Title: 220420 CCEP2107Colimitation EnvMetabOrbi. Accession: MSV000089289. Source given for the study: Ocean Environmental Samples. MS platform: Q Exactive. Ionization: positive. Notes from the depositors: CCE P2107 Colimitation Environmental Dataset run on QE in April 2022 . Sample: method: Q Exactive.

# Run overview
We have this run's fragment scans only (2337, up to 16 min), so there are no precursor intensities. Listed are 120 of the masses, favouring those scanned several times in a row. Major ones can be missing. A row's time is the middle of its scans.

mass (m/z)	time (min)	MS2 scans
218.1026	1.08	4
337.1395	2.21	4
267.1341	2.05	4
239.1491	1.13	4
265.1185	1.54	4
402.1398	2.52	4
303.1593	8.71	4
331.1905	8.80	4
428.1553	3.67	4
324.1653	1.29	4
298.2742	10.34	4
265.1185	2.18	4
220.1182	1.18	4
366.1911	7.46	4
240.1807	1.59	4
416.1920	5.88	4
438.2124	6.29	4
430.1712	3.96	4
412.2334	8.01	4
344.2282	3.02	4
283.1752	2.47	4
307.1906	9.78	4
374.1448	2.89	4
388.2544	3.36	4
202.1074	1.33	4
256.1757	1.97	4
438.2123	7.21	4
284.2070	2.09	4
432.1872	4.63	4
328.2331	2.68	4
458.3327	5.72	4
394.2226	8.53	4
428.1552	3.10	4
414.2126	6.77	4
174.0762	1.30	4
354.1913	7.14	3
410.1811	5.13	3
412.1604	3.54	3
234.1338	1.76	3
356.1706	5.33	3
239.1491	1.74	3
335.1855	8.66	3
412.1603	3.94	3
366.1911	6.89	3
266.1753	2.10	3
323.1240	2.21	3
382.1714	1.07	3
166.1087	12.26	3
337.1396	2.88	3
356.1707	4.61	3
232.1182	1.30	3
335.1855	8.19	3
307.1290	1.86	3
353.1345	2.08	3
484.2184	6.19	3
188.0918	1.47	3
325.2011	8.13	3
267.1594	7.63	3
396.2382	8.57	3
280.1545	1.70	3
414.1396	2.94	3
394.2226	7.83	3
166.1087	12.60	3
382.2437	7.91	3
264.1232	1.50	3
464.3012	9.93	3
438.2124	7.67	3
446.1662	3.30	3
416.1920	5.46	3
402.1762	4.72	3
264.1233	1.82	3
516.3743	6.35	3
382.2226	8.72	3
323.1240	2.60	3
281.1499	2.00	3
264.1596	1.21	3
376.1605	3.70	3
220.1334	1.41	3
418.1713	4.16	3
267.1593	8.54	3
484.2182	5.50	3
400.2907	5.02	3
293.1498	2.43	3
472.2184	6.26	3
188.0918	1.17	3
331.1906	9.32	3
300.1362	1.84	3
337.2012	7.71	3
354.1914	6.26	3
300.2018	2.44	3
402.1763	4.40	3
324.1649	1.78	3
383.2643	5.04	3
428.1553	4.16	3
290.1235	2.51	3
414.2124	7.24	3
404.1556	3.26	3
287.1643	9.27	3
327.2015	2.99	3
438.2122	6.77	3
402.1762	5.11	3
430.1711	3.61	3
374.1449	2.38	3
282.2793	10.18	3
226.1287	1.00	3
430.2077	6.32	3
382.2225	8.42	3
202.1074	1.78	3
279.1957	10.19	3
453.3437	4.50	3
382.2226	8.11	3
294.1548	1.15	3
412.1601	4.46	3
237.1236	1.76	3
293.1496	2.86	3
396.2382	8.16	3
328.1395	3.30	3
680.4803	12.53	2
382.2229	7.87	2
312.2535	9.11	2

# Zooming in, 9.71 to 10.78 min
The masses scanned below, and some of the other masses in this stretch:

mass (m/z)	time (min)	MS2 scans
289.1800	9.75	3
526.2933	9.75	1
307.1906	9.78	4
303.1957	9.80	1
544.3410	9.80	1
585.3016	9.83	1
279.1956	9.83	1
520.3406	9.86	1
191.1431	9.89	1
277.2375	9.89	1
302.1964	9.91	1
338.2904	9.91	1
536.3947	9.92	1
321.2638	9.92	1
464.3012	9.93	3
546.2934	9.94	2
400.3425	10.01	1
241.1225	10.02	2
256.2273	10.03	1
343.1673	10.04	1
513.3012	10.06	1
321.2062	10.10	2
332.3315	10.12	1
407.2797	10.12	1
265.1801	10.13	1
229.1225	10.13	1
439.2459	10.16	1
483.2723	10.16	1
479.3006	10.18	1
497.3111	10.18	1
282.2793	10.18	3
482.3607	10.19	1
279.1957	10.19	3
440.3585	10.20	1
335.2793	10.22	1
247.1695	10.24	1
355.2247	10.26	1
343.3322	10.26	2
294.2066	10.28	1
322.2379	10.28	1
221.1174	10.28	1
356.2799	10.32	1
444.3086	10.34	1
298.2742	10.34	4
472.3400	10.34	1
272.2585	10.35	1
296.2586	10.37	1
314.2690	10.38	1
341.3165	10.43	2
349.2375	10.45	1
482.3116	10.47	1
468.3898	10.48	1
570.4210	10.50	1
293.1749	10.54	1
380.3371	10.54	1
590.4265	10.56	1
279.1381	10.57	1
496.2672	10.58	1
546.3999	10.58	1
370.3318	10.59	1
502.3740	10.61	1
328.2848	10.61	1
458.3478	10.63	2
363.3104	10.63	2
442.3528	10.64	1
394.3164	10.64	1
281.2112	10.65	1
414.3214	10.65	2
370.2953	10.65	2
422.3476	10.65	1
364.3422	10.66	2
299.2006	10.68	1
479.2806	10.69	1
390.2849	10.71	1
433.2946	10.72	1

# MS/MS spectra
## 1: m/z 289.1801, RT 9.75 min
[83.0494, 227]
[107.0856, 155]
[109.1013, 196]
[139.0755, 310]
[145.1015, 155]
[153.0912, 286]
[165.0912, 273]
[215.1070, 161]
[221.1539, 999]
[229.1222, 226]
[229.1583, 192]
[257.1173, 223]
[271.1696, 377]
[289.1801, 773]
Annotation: The ion is C18H25O3+.
Peak formulas, by exact mass: 83.0494 = C5H7O+; 107.0856 = C8H11+; 109.1013 = C8H13+; 139.0755 = C8H11O2+; 145.1015 = C11H13+; 153.0912 = C9H13O2+; 165.0912 = C10H13O2+; 215.1070 = C14H15O2+ (loss of C4H10O); 221.1539 = C14H21O2+ (loss of C4H4O); 229.1222 = C15H17O2+ (loss of C3H8O); 229.1583 = C16H21O+ (loss of C2H4O2); 271.1696 = C18H23O2+ (loss of H2O); 289.1801 = C18H25O3+ (precursor)

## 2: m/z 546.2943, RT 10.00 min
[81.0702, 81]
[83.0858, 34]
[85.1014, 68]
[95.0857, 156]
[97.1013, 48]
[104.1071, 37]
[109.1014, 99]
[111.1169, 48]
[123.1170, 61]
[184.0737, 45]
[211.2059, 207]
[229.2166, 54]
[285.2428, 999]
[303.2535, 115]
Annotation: A weak lead: SQMG 14:0, C23H44O11S, [M+NH4]+.
Peak formulas, by exact mass: 81.0702 = C6H9+; 85.1014 = C6H13+; 95.0857 = C7H11+; 97.1013 = C7H13+; 109.1014 = C8H13+; 111.1169 = C8H15+; 123.1170 = C9H15+; 211.2059 = C14H27O+; 229.2166 = C14H29O2+; 285.2428 = C17H33O3+; 303.2535 = C17H35O4+

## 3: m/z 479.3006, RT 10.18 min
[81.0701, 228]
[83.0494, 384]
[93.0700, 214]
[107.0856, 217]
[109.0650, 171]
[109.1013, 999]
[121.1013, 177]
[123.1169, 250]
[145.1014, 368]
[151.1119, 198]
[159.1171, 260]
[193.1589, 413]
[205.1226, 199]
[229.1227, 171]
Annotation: The ion is C27H43O7+.
Peak formulas, by exact mass: 81.0701 = C6H9+; 83.0494 = C5H7O+; 93.0700 = C7H9+; 107.0856 = C8H11+; 109.0650 = C7H9O+; 109.1013 = C8H13+; 121.1013 = C9H13+; 123.1169 = C9H15+; 145.1014 = C11H13+; 151.1119 = C10H15O+; 159.1171 = C12H15+; 193.1589 = C13H21O+; 205.1226 = C13H17O2+; 229.1227 = C15H17O2+

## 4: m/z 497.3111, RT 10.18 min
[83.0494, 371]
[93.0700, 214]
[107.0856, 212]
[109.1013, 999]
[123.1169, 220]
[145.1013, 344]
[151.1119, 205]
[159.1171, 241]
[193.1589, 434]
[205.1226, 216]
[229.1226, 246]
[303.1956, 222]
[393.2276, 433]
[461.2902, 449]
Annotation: The ion is C27H45O8+.
Peak formulas, by exact mass: 83.0494 = C5H7O+; 93.0700 = C7H9+; 107.0856 = C8H11+; 109.1013 = C8H13+; 123.1169 = C9H15+; 145.1013 = C11H13+; 151.1119 = C10H15O+; 159.1171 = C12H15+; 193.1589 = C13H21O+; 205.1226 = C13H17O2+; 229.1226 = C15H17O2+; 303.1956 = C19H27O3+; 393.2276 = C22H33O6+; 461.2902 = C27H41O6+ (loss of 2 H2O)

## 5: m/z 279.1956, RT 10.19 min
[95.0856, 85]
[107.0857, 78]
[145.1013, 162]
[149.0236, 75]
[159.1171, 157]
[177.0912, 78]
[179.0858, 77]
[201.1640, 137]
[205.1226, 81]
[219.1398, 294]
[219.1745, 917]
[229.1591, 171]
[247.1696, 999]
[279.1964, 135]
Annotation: The ion is C17H27O3+.
Peak formulas, by exact mass: 95.0856 = C7H11+; 107.0857 = C8H11+; 145.1013 = C11H13+; 159.1171 = C12H15+; 177.0912 = C11H13O2+; 201.1640 = C15H21+ (loss of C2H6O3); 205.1226 = C13H17O2+ (loss of C4H10O); 219.1745 = C15H23O+ (loss of C2H4O2); 229.1591 = C16H21O+; 247.1696 = C16H23O2+ (loss of CH4O); 279.1964 = C17H27O3+ (precursor)

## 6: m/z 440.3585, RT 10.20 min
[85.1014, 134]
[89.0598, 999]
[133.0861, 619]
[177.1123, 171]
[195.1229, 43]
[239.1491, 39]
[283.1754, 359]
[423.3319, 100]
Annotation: C22H50NO7+; most likely C22H46O7 as [M+NH4]+. No structure assigned. Likely class: Organooxygen compounds.
Chance of each structure for C22H46O7 [M+NH4]+: CCCCCCCCCCOCCOCCOCCOCCOCCOCCO 0.45; CC(C)CCCCCCCOCCOCCOCCOCCOCCOCCO 0.06; something else 0.49
Peak formulas, by exact mass: 85.1014 = C6H13+; 89.0598 = C4H9O2+; 133.0861 = C6H13O3+; 177.1123 = C8H17O4+; 195.1229 = C8H19O5+; 283.1754 = C12H27O7+; 423.3319 = C22H47O7+ (loss of NH3)

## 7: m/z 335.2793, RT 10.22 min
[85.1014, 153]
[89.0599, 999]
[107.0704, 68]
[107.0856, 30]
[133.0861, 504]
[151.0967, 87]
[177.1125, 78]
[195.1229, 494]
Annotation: C18H39O5+; most likely C18H38O5 as [M+H]+. No structure assigned. Likely class: Organooxygen compounds.
Peak formulas, by exact mass: 85.1014 = C6H13+; 107.0704 = C4H11O3+; 151.0967 = C6H15O4+; 195.1229 = C8H19O5+

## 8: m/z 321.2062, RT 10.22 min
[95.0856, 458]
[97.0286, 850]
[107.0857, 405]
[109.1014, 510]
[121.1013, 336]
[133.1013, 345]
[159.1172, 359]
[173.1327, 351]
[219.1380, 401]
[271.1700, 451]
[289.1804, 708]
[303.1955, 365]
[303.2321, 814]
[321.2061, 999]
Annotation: The ion is C19H29O4+.
Peak formulas, by exact mass: 95.0856 = C7H11+; 97.0286 = C5H5O2+; 107.0857 = C8H11+; 109.1014 = C8H13+; 121.1013 = C9H13+; 133.1013 = C10H13+; 159.1172 = C12H15+; 173.1327 = C13H17+; 219.1380 = C14H19O2+; 271.1700 = C18H23O2+; 289.1804 = C18H25O3+ (loss of CH4O); 303.1955 = C19H27O3+ (loss of H2O); 321.2061 = C19H29O4+ (precursor)

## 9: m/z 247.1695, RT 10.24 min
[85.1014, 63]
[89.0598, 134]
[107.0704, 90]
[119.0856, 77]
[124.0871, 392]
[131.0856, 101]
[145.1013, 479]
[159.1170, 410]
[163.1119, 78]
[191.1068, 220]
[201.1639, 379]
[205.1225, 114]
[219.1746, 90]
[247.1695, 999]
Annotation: The ion is C16H23O2+.
Peak formulas, by exact mass: 85.1014 = C6H13+; 119.0856 = C9H11+; 131.0856 = C10H11+; 145.1013 = C11H13+; 159.1170 = C12H15+ (loss of C4H8O2); 163.1119 = C11H15O+ (loss of C5H8O); 191.1068 = C12H15O2+ (loss of C4H8); 201.1639 = C15H21+ (loss of CH2O2); 205.1225 = C13H17O2+ (loss of C3H6); 219.1746 = C15H23O+ (loss of CO); 247.1695 = C16H23O2+ (precursor)

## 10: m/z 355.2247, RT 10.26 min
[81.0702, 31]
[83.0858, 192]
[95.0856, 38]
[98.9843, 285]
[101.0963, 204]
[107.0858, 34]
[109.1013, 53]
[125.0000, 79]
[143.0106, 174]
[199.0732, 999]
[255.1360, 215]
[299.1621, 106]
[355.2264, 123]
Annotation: C16H36O6P+; most likely C16H35O6P as [M+H]+. No structure assigned. Likely class: Organic phosphoric acids and derivatives.
Chance of each structure for C16H35O6P [M+H]+: CCCCOCCOP(=O)(OCCCC)OCCOCCCC (in silico) 0.22; something else 0.78
Peak formulas, by exact mass: 83.0858 = C6H11+; 98.9843 = H4O4P+; 101.0963 = C6H13O+; 109.1013 = C8H13+; 125.0000 = C2H6O4P+; 143.0106 = C2H8O5P+; 199.0732 = C6H16O5P+; 255.1360 = C10H24O5P+; 299.1621 = C12H28O6P+ (loss of C4H8); 355.2264 = C16H36O6P+ (precursor)

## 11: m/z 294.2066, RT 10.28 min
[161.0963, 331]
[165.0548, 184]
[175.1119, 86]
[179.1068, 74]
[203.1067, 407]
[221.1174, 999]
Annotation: The ion is C17H28NO3+. Likely class: Benzene and substituted derivatives.
Peak formulas, by exact mass: 161.0963 = C11H13O+; 165.0548 = C9H9O3+; 175.1119 = C12H15O+; 179.1068 = C11H15O2+; 221.1174 = C13H17O3+ (loss of C4H11N)

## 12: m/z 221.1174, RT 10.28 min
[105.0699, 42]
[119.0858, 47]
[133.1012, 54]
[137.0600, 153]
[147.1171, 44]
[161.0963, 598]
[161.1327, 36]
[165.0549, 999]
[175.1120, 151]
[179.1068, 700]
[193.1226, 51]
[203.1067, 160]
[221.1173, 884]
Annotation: The ion is C13H17O3+.
Peak formulas, by exact mass: 105.0699 = C8H9+; 119.0858 = C9H11+; 133.1012 = C10H13+ (loss of C3H4O3); 137.0600 = C8H9O2+ (loss of C5H8O); 147.1171 = C11H15+ (loss of C2H2O3); 161.0963 = C11H13O+ (loss of C2H4O2); 165.0549 = C9H9O3+ (loss of C4H8); 175.1120 = C12H15O+ (loss of CH2O2); 179.1068 = C11H15O2+ (loss of C2H2O); 193.1226 = C12H17O2+ (loss of CO); 203.1067 = C13H15O2+ (loss of H2O); 221.1173 = C13H17O3+ (precursor)

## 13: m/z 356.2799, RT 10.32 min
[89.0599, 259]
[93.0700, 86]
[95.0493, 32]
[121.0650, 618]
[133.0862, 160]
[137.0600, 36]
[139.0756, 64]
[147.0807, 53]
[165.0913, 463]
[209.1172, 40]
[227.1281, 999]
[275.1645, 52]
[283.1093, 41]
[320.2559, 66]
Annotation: C20H38NO4+; most likely C20H34O4 as [M+NH4]+. No structure assigned. Likely class: Benzene and substituted derivatives.
Chance of each structure for C20H34O4 [M+NH4]+: CC(C)(C)CC(C)(C)c1ccc(OCCOCCOCCO)cc1 0.49; something else 0.51
Peak formulas, by exact mass: 93.0700 = C7H9+; 121.0650 = C8H9O+; 139.0756 = C8H11O2+; 147.0807 = C10H11O+; 165.0913 = C10H13O2+; 227.1281 = C12H19O4+

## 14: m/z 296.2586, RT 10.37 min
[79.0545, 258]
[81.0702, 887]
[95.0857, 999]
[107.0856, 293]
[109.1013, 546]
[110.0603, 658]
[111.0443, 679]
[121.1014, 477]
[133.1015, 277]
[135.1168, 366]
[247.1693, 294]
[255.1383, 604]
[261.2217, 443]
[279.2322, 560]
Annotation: The ion is C18H34NO2+.
Peak formulas, by exact mass: 79.0545 = C6H7+; 81.0702 = C6H9+; 95.0857 = C7H11+; 107.0856 = C8H11+; 109.1013 = C8H13+; 110.0603 = C6H8NO+; 111.0443 = C6H7O2+; 121.1014 = C9H13+; 133.1015 = C10H13+; 135.1168 = C10H15+; 261.2217 = C18H29O+ (loss of H2O + NH3); 279.2322 = C18H31O2+ (loss of NH3)

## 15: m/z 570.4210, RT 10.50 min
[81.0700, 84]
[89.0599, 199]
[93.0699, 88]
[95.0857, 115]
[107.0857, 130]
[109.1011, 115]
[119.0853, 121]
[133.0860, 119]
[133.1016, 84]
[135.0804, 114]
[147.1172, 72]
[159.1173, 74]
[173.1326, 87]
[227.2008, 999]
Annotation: C28H60NO10+; most likely C28H56O10 as [M+NH4]+. No structure assigned.
Chance of each structure for C28H56O10 [M+NH4]+: CCCCCCCCCCCC(=O)OCCOCCOCCOCCOCCOCCOCCOCCO 0.49; something else 0.51
Peak formulas, by exact mass: 81.0700 = C6H9+; 89.0599 = C4H9O2+; 93.0699 = C7H9+; 95.0857 = C7H11+; 107.0857 = C8H11+; 109.1011 = C8H13+; 119.0853 = C9H11+; 133.0860 = C6H13O3+; 133.1016 = C10H13+; 135.0804 = C9H11O+; 147.1172 = C11H15+; 159.1173 = C12H15+; 173.1326 = C13H17+; 227.2008 = C14H27O2+

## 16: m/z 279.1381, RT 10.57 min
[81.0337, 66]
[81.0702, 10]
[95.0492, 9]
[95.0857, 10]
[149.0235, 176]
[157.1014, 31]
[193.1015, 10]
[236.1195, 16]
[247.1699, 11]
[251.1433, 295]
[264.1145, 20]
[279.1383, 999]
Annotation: Tentative composition C19H19O2+.
Peak formulas, by exact mass: 81.0337 = C5H5O+; 157.1014 = C12H13+; 251.1433 = C18H19O+ (loss of CO); 279.1383 = C19H19O2+ (precursor)

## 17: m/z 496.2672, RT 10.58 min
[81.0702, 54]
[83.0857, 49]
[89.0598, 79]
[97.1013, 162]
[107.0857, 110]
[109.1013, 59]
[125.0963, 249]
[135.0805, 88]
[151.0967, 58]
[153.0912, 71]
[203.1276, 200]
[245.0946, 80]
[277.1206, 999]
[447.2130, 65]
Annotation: C23H43ClNO8+; most likely C23H39ClO8 as [M+NH4]+. No structure assigned.
Peak formulas, by exact mass: 81.0702 = C6H9+; 83.0857 = C6H11+; 89.0598 = C4H9O2+; 97.1013 = C7H13+; 107.0857 = C8H11+; 109.1013 = C8H13+; 125.0963 = C8H13O+; 135.0805 = C9H11O+; 151.0967 = C6H15O4+; 153.0912 = C9H13O2+; 203.1276 = C10H19O4+; 245.0946 = C12H18ClO3+; 277.1206 = C13H22ClO4+

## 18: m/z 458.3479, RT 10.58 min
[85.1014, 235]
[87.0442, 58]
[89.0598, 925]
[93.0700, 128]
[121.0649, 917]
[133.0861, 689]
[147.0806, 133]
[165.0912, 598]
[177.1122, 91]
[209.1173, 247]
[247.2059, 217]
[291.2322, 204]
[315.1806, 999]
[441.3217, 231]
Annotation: C25H48NO6+; most likely C25H44O6 as [M+NH4]+. No structure assigned. Likely class: Benzene and substituted derivatives.
Chance of each structure for C25H44O6 [M+NH4]+: CCCCCCC(C)(C)c1ccc(OCCOCCOCCOCCOCCO)cc1 0.28; CCCCCCCCCc1ccc(OCCOCCOCCOCCOCCO)cc1 0.14; something else 0.58
Peak formulas, by exact mass: 85.1014 = C6H13+; 87.0442 = C4H7O2+; 93.0700 = C7H9+; 121.0649 = C8H9O+; 147.0806 = C10H11O+; 165.0912 = C10H13O2+; 209.1173 = C12H17O3+; 247.2059 = C17H27O+; 315.1806 = C16H27O6+; 441.3217 = C25H45O6+ (loss of NH3)

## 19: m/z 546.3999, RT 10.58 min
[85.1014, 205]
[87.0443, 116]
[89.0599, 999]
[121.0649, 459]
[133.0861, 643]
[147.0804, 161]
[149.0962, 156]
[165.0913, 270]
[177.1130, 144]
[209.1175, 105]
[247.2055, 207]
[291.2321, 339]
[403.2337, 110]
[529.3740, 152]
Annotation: [M+NH4]+ of C29H52O8; a weak lead is CCCCCCCCCc1ccc(OCCOCCOCCOCCOCCOCCOCCO)cc1 or something close to it. Likely class: Benzene and substituted derivatives.
Chance of each structure for C29H52O8 [M+NH4]+: CCCCCCCCCc1ccc(OCCOCCOCCOCCOCCOCCOCCO)cc1 0.22; CCCCCCC(C)(C)c1ccc(OCCOCCOCCOCCOCCOCCOCCO)cc1 0.18; something else 0.60
Peak formulas, by exact mass: 85.1014 = C6H13+; 87.0443 = C4H7O2+; 121.0649 = C8H9O+; 147.0804 = C10H11O+; 149.0962 = C10H13O+; 165.0913 = C10H13O2+; 209.1175 = C12H17O3+; 247.2055 = C17H27O+; 291.2321 = C19H31O2+; 403.2337 = C20H35O8+; 529.3740 = C29H53O8+ (loss of NH3)

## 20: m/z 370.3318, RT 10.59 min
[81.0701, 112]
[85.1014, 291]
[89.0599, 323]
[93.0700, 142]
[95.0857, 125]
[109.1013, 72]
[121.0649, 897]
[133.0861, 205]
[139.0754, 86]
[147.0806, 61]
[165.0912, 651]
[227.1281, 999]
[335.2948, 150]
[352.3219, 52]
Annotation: Tentative composition C22H44NO3+.
Peak formulas, by exact mass: 81.0701 = C6H9+; 85.1014 = C6H13+; 93.0700 = C7H9+; 95.0857 = C7H11+; 109.1013 = C8H13+; 121.0649 = C8H9O+; 139.0754 = C8H11O2+; 147.0806 = C10H11O+; 165.0912 = C10H13O2+; 335.2948 = C22H39O2+ (loss of H2O + NH3); 352.3219 = C22H42NO2+ (loss of H2O)

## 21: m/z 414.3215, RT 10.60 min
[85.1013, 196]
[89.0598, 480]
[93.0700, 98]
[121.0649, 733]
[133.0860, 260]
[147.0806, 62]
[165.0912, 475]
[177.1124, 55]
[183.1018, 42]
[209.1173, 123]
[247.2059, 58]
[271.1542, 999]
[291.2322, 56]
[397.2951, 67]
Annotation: C23H44NO5+; most likely C23H40O5 as [M+NH4]+. No structure assigned.
Peak formulas, by exact mass: 85.1013 = C6H13+; 93.0700 = C7H9+; 121.0649 = C8H9O+; 147.0806 = C10H11O+; 165.0912 = C10H13O2+; 183.1018 = C10H15O3+; 209.1173 = C12H17O3+; 271.1542 = C14H23O5+; 397.2951 = C23H41O5+ (loss of NH3)

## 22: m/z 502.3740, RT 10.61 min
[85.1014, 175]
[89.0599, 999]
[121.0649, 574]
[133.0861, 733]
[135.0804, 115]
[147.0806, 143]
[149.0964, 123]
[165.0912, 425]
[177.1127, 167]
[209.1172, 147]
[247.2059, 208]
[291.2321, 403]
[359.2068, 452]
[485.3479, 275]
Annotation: C27H52NO7+; most likely C27H48O7 as [M+NH4]+. No structure assigned. Likely class: Benzene and substituted derivatives.
Chance of each structure for C27H48O7 [M+NH4]+: CCCCCCC(C)(C)c1ccc(OCCOCCOCCOCCOCCOCCO)cc1 0.21; CCCCCCCCCc1ccc(OCCOCCOCCOCCOCCOCCO)cc1 0.14; something else 0.65
Peak formulas, by exact mass: 85.1014 = C6H13+; 121.0649 = C8H9O+; 135.0804 = C9H11O+; 147.0806 = C10H11O+; 149.0964 = C10H13O+; 165.0912 = C10H13O2+; 209.1172 = C12H17O3+; 247.2059 = C17H27O+; 359.2068 = C18H31O7+; 485.3479 = C27H49O7+ (loss of NH3)

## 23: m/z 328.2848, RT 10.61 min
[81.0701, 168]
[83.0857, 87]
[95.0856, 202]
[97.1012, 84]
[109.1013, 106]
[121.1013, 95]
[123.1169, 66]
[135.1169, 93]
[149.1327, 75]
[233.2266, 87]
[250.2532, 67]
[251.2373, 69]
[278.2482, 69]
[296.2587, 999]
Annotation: C19H38NO3+; most likely C19H37NO3 as [M+H]+. No structure assigned.
Peak formulas, by exact mass: 81.0701 = C6H9+; 83.0857 = C6H11+; 95.0856 = C7H11+; 97.1012 = C7H13+; 109.1013 = C8H13+; 121.1013 = C9H13+; 123.1169 = C9H15+; 135.1169 = C10H15+; 149.1327 = C11H17+; 233.2266 = C17H29+; 250.2532 = C17H32N+ (loss of C2H6O3); 251.2373 = C17H31O+ (loss of C2H7NO2); 278.2482 = C18H32NO+; 296.2587 = C18H34NO2+ (loss of CH4O)

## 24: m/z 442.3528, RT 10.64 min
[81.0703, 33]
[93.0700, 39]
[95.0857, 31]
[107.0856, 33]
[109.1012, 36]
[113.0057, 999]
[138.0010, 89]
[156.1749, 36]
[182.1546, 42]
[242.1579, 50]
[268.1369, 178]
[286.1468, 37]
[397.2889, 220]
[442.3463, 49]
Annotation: Tentative composition C25H48NO5+. A better scan would help confirm this. Much of the strong signal is not assigned to this ion.

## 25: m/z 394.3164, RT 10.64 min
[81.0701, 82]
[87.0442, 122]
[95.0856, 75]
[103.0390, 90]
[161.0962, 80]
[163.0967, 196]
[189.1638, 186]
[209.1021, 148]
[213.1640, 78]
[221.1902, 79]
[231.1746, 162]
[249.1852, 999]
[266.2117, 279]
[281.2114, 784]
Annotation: The ion is C20H44NO6+. A better scan would help confirm this. Much of the strong signal is not assigned to this ion.

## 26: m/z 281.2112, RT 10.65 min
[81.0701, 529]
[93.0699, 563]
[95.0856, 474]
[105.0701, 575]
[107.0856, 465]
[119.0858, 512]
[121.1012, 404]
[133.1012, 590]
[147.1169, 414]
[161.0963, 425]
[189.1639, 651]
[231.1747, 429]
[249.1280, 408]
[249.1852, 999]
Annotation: The ion is C17H29O3+.
Peak formulas, by exact mass: 81.0701 = C6H9+; 93.0699 = C7H9+; 95.0856 = C7H11+; 105.0701 = C8H9+; 107.0856 = C8H11+; 119.0858 = C9H11+; 121.1012 = C9H13+; 133.1012 = C10H13+; 147.1169 = C11H15+; 189.1639 = C14H21+ (loss of C3H8O3); 231.1747 = C16H23O+; 249.1852 = C16H25O2+ (loss of CH4O)

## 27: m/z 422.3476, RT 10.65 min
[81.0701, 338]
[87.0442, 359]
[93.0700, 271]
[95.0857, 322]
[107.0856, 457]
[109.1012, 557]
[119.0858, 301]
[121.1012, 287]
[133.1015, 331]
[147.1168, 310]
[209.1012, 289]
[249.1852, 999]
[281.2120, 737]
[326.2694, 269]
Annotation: Fragments with one fitting formula: 147.1168 C11H15+, 133.1015 C10H13+, 121.1012 C9H13+, 119.0858 C9H11+, 109.1012 C8H13+, 107.0856 C8H11+, 95.0857 C7H11+, 93.0700 C7H9+, 87.0442 C4H7O2+, 81.0701 C6H9+. Candidate ion formulas, none certain: C22H48NO6+ 0.36.

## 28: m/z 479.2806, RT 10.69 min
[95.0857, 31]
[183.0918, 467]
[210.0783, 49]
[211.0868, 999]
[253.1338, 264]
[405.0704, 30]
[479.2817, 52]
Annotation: Candidate ion formulas, none certain: C31H35N4O+ 0.25.

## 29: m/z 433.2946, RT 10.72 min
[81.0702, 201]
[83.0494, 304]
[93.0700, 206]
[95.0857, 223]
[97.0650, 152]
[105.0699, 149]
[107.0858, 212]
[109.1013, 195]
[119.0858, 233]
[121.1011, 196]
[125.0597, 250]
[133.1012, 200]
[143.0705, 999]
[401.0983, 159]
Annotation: The ion is C26H41O5+.
Peak formulas, by exact mass: 81.0702 = C6H9+; 83.0494 = C5H7O+; 93.0700 = C7H9+; 95.0857 = C7H11+; 97.0650 = C6H9O+; 105.0699 = C8H9+; 107.0858 = C8H11+; 109.1013 = C8H13+; 119.0858 = C9H11+; 121.1011 = C9H13+; 125.0597 = C7H9O2+; 133.1012 = C10H13+; 143.0705 = C7H11O3+

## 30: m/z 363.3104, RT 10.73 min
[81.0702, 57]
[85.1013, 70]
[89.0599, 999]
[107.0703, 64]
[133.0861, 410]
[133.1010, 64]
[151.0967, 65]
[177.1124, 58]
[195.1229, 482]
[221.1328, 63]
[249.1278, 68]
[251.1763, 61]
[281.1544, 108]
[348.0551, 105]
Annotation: [M+H]+ of C20H42O5; a weak lead is 3,6,9,12-Tetraoxatetracosan-1-ol, CCCCCCCCCCCCOCCOCCOCCOCCO or something close to it. Likely class: Organooxygen compounds.
Chance of each structure for C20H42O5 [M+H]+: 3,6,9,12-Tetraoxatetracosan-1-ol, CCCCCCCCCCCCOCCOCCOCCOCCO 0.29; 2-[2-[2-[2-(3-methylundecoxy)ethoxy]ethoxy]ethoxy]ethanol, CCCCCCCCC(C)CCOCCOCCOCCOCCO 0.03; something else 0.68
Peak formulas, by exact mass: 81.0702 = C6H9+; 85.1013 = C6H13+; 107.0703 = C4H11O3+; 133.1010 = C10H13+; 151.0967 = C6H15O4+; 195.1229 = C8H19O5+

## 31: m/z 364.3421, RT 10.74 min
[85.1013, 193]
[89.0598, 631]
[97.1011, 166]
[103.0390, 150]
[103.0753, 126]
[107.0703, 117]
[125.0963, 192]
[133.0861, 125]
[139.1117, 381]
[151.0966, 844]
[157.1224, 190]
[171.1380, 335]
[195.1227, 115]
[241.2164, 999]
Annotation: C20H46NO4+; most likely C20H42O4 as [M+NH4]+. No structure assigned. A better scan would help confirm this.
Peak formulas, by exact mass: 85.1013 = C6H13+; 97.1011 = C7H13+; 103.0390 = C4H7O3+; 103.0753 = C5H11O2+; 107.0703 = C4H11O3+; 125.0963 = C8H13O+; 139.1117 = C9H15O+; 151.0966 = C6H15O4+; 157.1224 = C9H17O2+; 171.1380 = C10H19O2+

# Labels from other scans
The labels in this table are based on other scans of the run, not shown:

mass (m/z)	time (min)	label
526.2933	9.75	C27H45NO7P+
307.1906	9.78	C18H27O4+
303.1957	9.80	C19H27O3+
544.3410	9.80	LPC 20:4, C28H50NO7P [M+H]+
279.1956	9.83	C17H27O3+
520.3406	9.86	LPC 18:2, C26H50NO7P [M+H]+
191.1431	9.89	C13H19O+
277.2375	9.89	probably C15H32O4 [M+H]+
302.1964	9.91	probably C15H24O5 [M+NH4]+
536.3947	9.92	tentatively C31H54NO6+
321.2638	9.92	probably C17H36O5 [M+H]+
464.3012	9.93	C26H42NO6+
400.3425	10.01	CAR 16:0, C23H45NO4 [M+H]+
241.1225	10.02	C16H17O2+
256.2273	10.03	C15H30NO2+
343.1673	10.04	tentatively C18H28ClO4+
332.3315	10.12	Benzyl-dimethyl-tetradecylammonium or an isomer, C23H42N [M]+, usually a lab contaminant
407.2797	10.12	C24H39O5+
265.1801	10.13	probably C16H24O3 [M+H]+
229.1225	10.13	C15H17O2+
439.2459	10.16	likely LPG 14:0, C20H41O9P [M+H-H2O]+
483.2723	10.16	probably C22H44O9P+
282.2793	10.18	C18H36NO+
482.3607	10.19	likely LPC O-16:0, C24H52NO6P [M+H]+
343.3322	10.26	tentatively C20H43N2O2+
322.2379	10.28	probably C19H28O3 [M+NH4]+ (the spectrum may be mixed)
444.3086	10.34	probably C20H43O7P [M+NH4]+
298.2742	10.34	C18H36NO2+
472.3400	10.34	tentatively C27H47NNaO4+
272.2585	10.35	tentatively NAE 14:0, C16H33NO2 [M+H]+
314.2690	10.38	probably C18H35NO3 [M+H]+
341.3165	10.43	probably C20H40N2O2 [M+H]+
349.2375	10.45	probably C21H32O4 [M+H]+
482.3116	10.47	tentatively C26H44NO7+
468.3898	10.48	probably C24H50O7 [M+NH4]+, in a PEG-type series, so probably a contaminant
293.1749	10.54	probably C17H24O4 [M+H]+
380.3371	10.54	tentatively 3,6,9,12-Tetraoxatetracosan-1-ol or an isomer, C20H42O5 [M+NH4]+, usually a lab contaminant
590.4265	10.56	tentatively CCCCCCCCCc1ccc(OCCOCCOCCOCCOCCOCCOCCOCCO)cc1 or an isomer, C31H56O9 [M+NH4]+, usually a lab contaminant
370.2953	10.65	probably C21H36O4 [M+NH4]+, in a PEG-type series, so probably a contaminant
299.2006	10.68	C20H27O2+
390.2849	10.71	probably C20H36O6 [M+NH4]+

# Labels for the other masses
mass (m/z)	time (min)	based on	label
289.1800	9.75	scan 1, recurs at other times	C18H25O3+ (perhaps background, or a peak's tail)
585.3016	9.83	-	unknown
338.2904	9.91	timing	probably [M+NH4]+ of the molecule that gives 321.2638 (C17H36O5)
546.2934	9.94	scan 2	tentatively SQMG 14:0, C23H44O11S [M+NH4]+
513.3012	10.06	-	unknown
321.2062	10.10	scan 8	C19H29O4+
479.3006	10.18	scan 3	C27H43O7+
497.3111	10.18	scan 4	C27H45O8+
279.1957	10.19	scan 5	C17H27O3+
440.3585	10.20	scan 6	probably C22H46O7 [M+NH4]+
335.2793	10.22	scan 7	probably C18H38O5 [M+H]+
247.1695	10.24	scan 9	C16H23O2+
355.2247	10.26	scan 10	probably C16H35O6P [M+H]+
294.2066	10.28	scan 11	C17H28NO3+
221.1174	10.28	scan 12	C13H17O3+
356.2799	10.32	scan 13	probably C20H34O4 [M+NH4]+
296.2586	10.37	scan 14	C18H34NO2+
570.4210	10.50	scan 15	probably C28H56O10 [M+NH4]+
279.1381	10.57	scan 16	tentatively C19H19O2+
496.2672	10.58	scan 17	probably C23H39ClO8 [M+NH4]+
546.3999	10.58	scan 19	tentatively CCCCCCCCCc1ccc(OCCOCCOCCOCCOCCOCCOCCO)cc1 or an isomer, C29H52O8 [M+NH4]+, usually a lab contaminant
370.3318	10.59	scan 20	tentatively C22H44NO3+
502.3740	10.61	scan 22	probably C27H48O7 [M+NH4]+, in a PEG-type series, so probably a contaminant
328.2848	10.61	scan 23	probably C19H37NO3 [M+H]+
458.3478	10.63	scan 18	probably C25H44O6 [M+NH4]+, in a PEG-type series, so probably a contaminant
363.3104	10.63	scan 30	tentatively 3,6,9,12-Tetraoxatetracosan-1-ol or an isomer, C20H42O5 [M+H]+, usually a lab contaminant
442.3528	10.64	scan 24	tentatively C25H48NO5+ (the spectrum may be mixed)
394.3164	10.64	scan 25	probably C20H44NO6+ (the spectrum may be mixed)
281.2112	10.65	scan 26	C17H29O3+
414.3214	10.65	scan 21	probably C23H40O5 [M+NH4]+, in a PEG-type series, so probably a contaminant
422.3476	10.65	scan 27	unknown
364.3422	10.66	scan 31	probably C20H42O4 [M+NH4]+
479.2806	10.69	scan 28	unknown
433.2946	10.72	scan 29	C26H41O5+

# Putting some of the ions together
- At 9.92 min, 2 masses probably come from one molecule, C17H36O5: 321.2638 [M+H]+ and 338.2904 [M+NH4]+.